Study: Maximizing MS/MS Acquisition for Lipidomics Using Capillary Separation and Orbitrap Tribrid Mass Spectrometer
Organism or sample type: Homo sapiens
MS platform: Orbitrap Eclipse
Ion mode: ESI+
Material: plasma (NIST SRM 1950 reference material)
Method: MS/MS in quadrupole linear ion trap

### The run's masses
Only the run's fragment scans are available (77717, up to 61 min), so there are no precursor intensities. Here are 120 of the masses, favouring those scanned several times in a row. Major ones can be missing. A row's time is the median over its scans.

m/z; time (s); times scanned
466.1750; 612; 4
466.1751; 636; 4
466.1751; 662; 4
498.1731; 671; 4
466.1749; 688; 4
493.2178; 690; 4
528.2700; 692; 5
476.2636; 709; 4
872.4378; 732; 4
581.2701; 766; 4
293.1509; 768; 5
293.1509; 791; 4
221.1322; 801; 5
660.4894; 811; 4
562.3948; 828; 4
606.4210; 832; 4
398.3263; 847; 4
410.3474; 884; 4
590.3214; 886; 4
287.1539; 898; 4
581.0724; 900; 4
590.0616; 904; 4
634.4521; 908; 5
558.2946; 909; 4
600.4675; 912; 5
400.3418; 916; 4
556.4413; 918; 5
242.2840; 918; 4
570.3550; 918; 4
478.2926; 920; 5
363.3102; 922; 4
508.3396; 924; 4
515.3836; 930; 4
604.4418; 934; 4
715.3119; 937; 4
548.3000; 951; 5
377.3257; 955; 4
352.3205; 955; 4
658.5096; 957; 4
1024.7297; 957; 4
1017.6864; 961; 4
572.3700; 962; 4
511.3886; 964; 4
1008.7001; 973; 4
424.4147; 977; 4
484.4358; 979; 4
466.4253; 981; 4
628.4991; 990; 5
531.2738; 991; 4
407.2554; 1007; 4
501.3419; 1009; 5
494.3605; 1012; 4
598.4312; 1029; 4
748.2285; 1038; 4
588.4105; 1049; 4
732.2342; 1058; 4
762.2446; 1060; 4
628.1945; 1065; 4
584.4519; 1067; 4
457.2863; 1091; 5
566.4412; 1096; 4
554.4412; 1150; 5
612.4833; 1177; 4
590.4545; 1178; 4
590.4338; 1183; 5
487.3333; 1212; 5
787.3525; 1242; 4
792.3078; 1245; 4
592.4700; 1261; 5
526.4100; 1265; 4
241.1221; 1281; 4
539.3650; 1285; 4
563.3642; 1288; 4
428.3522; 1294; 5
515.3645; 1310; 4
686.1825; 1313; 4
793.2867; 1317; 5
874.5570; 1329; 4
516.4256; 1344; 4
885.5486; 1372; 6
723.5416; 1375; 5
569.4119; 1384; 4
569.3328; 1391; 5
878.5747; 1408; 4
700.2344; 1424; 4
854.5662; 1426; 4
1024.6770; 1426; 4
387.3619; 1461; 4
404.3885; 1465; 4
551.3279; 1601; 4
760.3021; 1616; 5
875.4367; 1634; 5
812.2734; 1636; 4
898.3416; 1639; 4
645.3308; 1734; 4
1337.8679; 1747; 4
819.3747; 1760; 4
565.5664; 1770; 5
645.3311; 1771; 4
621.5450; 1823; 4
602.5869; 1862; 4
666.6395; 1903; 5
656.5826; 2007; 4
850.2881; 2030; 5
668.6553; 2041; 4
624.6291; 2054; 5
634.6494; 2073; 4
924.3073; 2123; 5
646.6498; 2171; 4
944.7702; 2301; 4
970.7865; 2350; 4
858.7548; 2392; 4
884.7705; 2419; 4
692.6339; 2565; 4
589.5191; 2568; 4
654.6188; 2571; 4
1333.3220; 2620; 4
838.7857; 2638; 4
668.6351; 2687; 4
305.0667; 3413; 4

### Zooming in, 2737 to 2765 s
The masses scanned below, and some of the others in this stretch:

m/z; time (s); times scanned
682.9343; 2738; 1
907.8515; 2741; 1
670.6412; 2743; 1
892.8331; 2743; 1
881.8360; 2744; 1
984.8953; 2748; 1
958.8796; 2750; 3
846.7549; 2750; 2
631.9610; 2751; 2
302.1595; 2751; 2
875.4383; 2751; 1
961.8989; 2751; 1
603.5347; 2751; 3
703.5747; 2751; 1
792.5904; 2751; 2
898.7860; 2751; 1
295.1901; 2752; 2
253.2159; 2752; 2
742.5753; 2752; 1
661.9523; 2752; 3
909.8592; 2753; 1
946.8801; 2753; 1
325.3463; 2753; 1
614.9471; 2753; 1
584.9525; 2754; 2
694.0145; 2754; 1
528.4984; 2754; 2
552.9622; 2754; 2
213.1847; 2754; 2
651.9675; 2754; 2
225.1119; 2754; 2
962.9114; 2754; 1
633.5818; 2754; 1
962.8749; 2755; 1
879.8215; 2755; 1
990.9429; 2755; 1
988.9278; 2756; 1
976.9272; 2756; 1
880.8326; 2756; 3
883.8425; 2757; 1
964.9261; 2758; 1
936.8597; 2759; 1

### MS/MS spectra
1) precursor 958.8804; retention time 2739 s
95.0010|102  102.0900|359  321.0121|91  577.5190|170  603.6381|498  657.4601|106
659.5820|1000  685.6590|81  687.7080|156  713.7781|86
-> Best ion formula, uncertain: C61H116NO6+.

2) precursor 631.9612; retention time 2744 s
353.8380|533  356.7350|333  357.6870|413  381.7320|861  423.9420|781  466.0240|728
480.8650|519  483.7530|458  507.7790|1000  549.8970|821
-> Reads as inorganic or metal-containing ion. Estimated probability 0.65.

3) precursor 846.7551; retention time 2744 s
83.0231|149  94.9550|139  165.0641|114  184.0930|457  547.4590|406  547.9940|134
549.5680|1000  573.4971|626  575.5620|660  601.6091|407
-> Best ion formula, uncertain: C53H100NO6+.

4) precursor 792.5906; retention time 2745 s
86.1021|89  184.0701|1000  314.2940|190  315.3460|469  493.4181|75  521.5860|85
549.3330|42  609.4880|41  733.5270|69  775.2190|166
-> Best ion formula, uncertain: C46H83NO7P+.

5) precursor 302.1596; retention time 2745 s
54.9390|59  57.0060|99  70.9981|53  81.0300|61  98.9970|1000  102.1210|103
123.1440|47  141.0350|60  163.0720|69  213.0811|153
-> Composition C14H24NO6+; not identified further. A better scan would help confirm this. Much of the strong signal is not assigned to this ion.

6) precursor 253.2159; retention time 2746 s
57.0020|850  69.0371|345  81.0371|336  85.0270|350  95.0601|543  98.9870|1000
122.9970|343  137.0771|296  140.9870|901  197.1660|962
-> No confident match or formula.

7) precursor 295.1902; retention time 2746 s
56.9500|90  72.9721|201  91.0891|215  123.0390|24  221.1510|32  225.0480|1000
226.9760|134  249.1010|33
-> Reads as siloxane background ion. A better scan would help confirm this. Estimated probability 0.93.

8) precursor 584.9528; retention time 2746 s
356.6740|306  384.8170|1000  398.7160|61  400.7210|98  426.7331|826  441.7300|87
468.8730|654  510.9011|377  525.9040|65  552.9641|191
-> Reads as inorganic or metal-containing ion. Estimated probability 0.65.

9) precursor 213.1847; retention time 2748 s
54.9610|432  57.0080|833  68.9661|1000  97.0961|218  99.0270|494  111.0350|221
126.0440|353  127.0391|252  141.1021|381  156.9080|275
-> No confident match or formula.

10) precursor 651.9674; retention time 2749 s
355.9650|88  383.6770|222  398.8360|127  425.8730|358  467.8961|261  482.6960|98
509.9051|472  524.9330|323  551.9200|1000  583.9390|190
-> Reads as inorganic or metal-containing ion. Estimated probability 0.65.

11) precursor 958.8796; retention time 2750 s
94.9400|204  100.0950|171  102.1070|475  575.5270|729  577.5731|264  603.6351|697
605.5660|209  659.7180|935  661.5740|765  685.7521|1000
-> Best ion formula, uncertain: C61H116NO6+.

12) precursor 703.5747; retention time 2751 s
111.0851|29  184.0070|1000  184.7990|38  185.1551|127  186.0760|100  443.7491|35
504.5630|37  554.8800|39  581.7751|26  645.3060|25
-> Best ion formula, uncertain: C39H80N2O6P+.

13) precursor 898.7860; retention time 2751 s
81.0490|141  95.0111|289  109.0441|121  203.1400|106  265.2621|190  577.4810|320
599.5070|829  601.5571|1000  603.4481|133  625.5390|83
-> Best ion formula, uncertain: C57H104NO6+.

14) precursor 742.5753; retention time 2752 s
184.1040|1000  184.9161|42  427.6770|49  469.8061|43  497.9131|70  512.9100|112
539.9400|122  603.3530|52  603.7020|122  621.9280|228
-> Best ion formula, uncertain: C42H81NO7P+. Much of the strong signal is not assigned to this ion.

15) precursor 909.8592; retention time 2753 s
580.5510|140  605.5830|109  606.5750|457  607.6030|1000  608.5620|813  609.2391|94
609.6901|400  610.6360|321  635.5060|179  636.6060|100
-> Best ion formula, uncertain: C56H113N2O6+. This ion alone may not settle the call.

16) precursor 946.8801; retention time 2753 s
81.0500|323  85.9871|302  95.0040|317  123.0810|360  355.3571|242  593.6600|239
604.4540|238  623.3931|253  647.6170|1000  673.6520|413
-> Best ion formula, uncertain: C60H116NO6+.

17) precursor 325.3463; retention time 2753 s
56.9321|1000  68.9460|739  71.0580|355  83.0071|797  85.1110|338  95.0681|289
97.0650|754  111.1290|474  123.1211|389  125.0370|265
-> No confident match or formula.

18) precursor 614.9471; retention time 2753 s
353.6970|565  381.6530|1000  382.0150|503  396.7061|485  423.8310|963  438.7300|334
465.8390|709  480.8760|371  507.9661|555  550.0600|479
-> Reads as inorganic or metal-containing ion. Estimated probability 0.65.

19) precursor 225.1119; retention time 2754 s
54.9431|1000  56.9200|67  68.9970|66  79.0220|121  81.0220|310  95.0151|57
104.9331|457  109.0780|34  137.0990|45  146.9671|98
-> Composition C12H17O4+; not identified further. A better scan would help confirm this. Much of the strong signal is not assigned to this ion.

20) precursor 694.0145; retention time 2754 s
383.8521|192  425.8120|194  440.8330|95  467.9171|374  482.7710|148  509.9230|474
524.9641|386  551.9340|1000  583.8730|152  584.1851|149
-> Reads as inorganic or metal-containing ion. Estimated probability 0.65.

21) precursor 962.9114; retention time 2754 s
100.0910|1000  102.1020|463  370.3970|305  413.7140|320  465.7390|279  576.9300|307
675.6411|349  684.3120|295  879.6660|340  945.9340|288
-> Best ion formula, uncertain: C61H120NO6+. Much of the strong signal is not assigned to this ion.

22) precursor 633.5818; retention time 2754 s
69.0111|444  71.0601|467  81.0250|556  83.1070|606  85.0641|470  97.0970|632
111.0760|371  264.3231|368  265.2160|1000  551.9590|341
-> Best ion formula, uncertain: C41H77O4+.

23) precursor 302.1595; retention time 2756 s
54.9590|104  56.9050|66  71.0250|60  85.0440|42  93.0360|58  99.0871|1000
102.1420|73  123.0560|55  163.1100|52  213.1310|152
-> Composition C14H24NO6+; not identified further. A better scan would help confirm this. Much of the strong signal is not assigned to this ion.

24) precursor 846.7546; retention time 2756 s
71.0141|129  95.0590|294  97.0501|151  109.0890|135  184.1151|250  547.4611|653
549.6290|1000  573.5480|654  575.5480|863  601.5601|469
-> Composition C53H100NO6+; not identified further.

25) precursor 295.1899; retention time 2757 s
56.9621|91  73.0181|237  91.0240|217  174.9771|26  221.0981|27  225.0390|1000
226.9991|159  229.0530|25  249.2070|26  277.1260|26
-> Reads as siloxane background ion. A better scan would help confirm this. Estimated probability 0.93.

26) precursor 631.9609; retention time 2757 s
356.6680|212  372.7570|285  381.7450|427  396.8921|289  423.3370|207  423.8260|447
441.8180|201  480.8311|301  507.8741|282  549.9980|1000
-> Reads as inorganic or metal-containing ion. Estimated probability 0.65.

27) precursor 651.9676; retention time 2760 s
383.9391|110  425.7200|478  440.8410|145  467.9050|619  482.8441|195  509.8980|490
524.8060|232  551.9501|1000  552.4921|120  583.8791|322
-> Reads as inorganic or metal-containing ion. Estimated probability 0.65.

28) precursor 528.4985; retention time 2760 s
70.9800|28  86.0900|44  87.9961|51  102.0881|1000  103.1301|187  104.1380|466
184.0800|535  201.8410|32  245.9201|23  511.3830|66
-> Best ion formula, uncertain: C32H66NO4+. Much of the strong signal is not assigned to this ion.

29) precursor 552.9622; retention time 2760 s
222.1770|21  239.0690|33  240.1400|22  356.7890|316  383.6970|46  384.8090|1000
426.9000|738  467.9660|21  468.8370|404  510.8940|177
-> Reads as inorganic or metal-containing ion. Estimated probability 0.65.

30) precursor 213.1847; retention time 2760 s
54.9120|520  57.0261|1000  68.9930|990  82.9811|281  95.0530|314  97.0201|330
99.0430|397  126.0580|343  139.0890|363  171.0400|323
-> Best ion formula, uncertain: C13H25O2+. Much of the strong signal is not assigned to this ion.

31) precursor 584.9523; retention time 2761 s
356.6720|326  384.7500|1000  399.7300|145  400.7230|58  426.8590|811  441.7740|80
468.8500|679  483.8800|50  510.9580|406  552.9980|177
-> Reads as inorganic or metal-containing ion. Estimated probability 0.65.

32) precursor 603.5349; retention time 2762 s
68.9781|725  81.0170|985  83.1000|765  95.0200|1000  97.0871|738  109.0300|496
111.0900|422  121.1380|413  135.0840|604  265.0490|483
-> Best ion formula, uncertain: C39H71O4+.

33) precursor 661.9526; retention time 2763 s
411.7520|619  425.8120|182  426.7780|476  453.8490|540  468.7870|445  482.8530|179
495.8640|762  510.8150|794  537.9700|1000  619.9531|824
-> Reads as inorganic or metal-containing ion. Estimated probability 0.65.

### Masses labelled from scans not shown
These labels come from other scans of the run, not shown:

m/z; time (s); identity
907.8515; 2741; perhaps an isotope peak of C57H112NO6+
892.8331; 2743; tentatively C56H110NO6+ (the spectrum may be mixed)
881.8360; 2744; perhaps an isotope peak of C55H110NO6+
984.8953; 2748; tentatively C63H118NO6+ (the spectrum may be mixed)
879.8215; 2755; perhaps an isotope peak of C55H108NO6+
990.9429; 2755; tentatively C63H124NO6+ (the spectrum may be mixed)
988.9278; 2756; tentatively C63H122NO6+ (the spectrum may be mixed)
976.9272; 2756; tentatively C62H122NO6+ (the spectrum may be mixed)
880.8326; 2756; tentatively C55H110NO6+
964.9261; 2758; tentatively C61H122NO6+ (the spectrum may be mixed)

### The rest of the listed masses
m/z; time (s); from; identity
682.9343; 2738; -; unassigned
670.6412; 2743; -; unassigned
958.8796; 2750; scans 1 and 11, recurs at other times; tentatively C61H116NO6+ (perhaps background, or a peak's tail)
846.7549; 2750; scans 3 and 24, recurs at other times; tentatively C53H100NO6+ (perhaps background, or a peak's tail)
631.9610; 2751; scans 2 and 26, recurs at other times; probably an inorganic or metal-containing ion (perhaps background, or a peak's tail)
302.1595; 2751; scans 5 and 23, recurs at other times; probably C14H24NO6+ (the spectrum may be mixed) (perhaps background, or a peak's tail)
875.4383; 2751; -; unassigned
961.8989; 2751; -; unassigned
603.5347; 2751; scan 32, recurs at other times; tentatively C39H71O4+ (perhaps background, or a peak's tail)
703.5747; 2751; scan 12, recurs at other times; tentatively C39H80N2O6P+ (perhaps background, or a peak's tail)
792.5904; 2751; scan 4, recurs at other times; tentatively C46H83NO7P+ (perhaps background, or a peak's tail)
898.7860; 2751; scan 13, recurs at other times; tentatively C57H104NO6+ (perhaps background, or a peak's tail)
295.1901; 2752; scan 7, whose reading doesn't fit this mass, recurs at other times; unassigned (perhaps background, or a peak's tail)
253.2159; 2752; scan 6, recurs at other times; unassigned (perhaps background, or a peak's tail)
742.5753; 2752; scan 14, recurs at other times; tentatively C42H81NO7P+ (the spectrum may be mixed) (perhaps background, or a peak's tail)
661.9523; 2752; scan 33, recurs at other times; probably an inorganic or metal-containing ion (perhaps background, or a peak's tail)
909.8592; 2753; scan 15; tentatively C56H113N2O6+
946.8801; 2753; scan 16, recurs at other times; tentatively C60H116NO6+ (perhaps background, or a peak's tail)
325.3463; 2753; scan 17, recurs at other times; unassigned (perhaps background, or a peak's tail)
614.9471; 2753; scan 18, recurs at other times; probably an inorganic or metal-containing ion (perhaps background, or a peak's tail)
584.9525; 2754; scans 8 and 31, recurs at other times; probably an inorganic or metal-containing ion (perhaps background, or a peak's tail)
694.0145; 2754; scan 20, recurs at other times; probably an inorganic or metal-containing ion (perhaps background, or a peak's tail)
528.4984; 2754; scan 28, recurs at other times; tentatively C32H66NO4+ (the spectrum may be mixed) (perhaps background, or a peak's tail)
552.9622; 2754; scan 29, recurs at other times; probably an inorganic or metal-containing ion (perhaps background, or a peak's tail)
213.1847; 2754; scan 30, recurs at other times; tentatively C13H25O2+ (the spectrum may be mixed) (perhaps background, or a peak's tail)
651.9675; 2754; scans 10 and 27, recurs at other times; probably an inorganic or metal-containing ion (perhaps background, or a peak's tail)
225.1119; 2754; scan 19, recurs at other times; probably C12H17O4+ (the spectrum may be mixed) (perhaps background, or a peak's tail)
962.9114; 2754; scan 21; tentatively C61H120NO6+ (the spectrum may be mixed)
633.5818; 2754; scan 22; tentatively C41H77O4+
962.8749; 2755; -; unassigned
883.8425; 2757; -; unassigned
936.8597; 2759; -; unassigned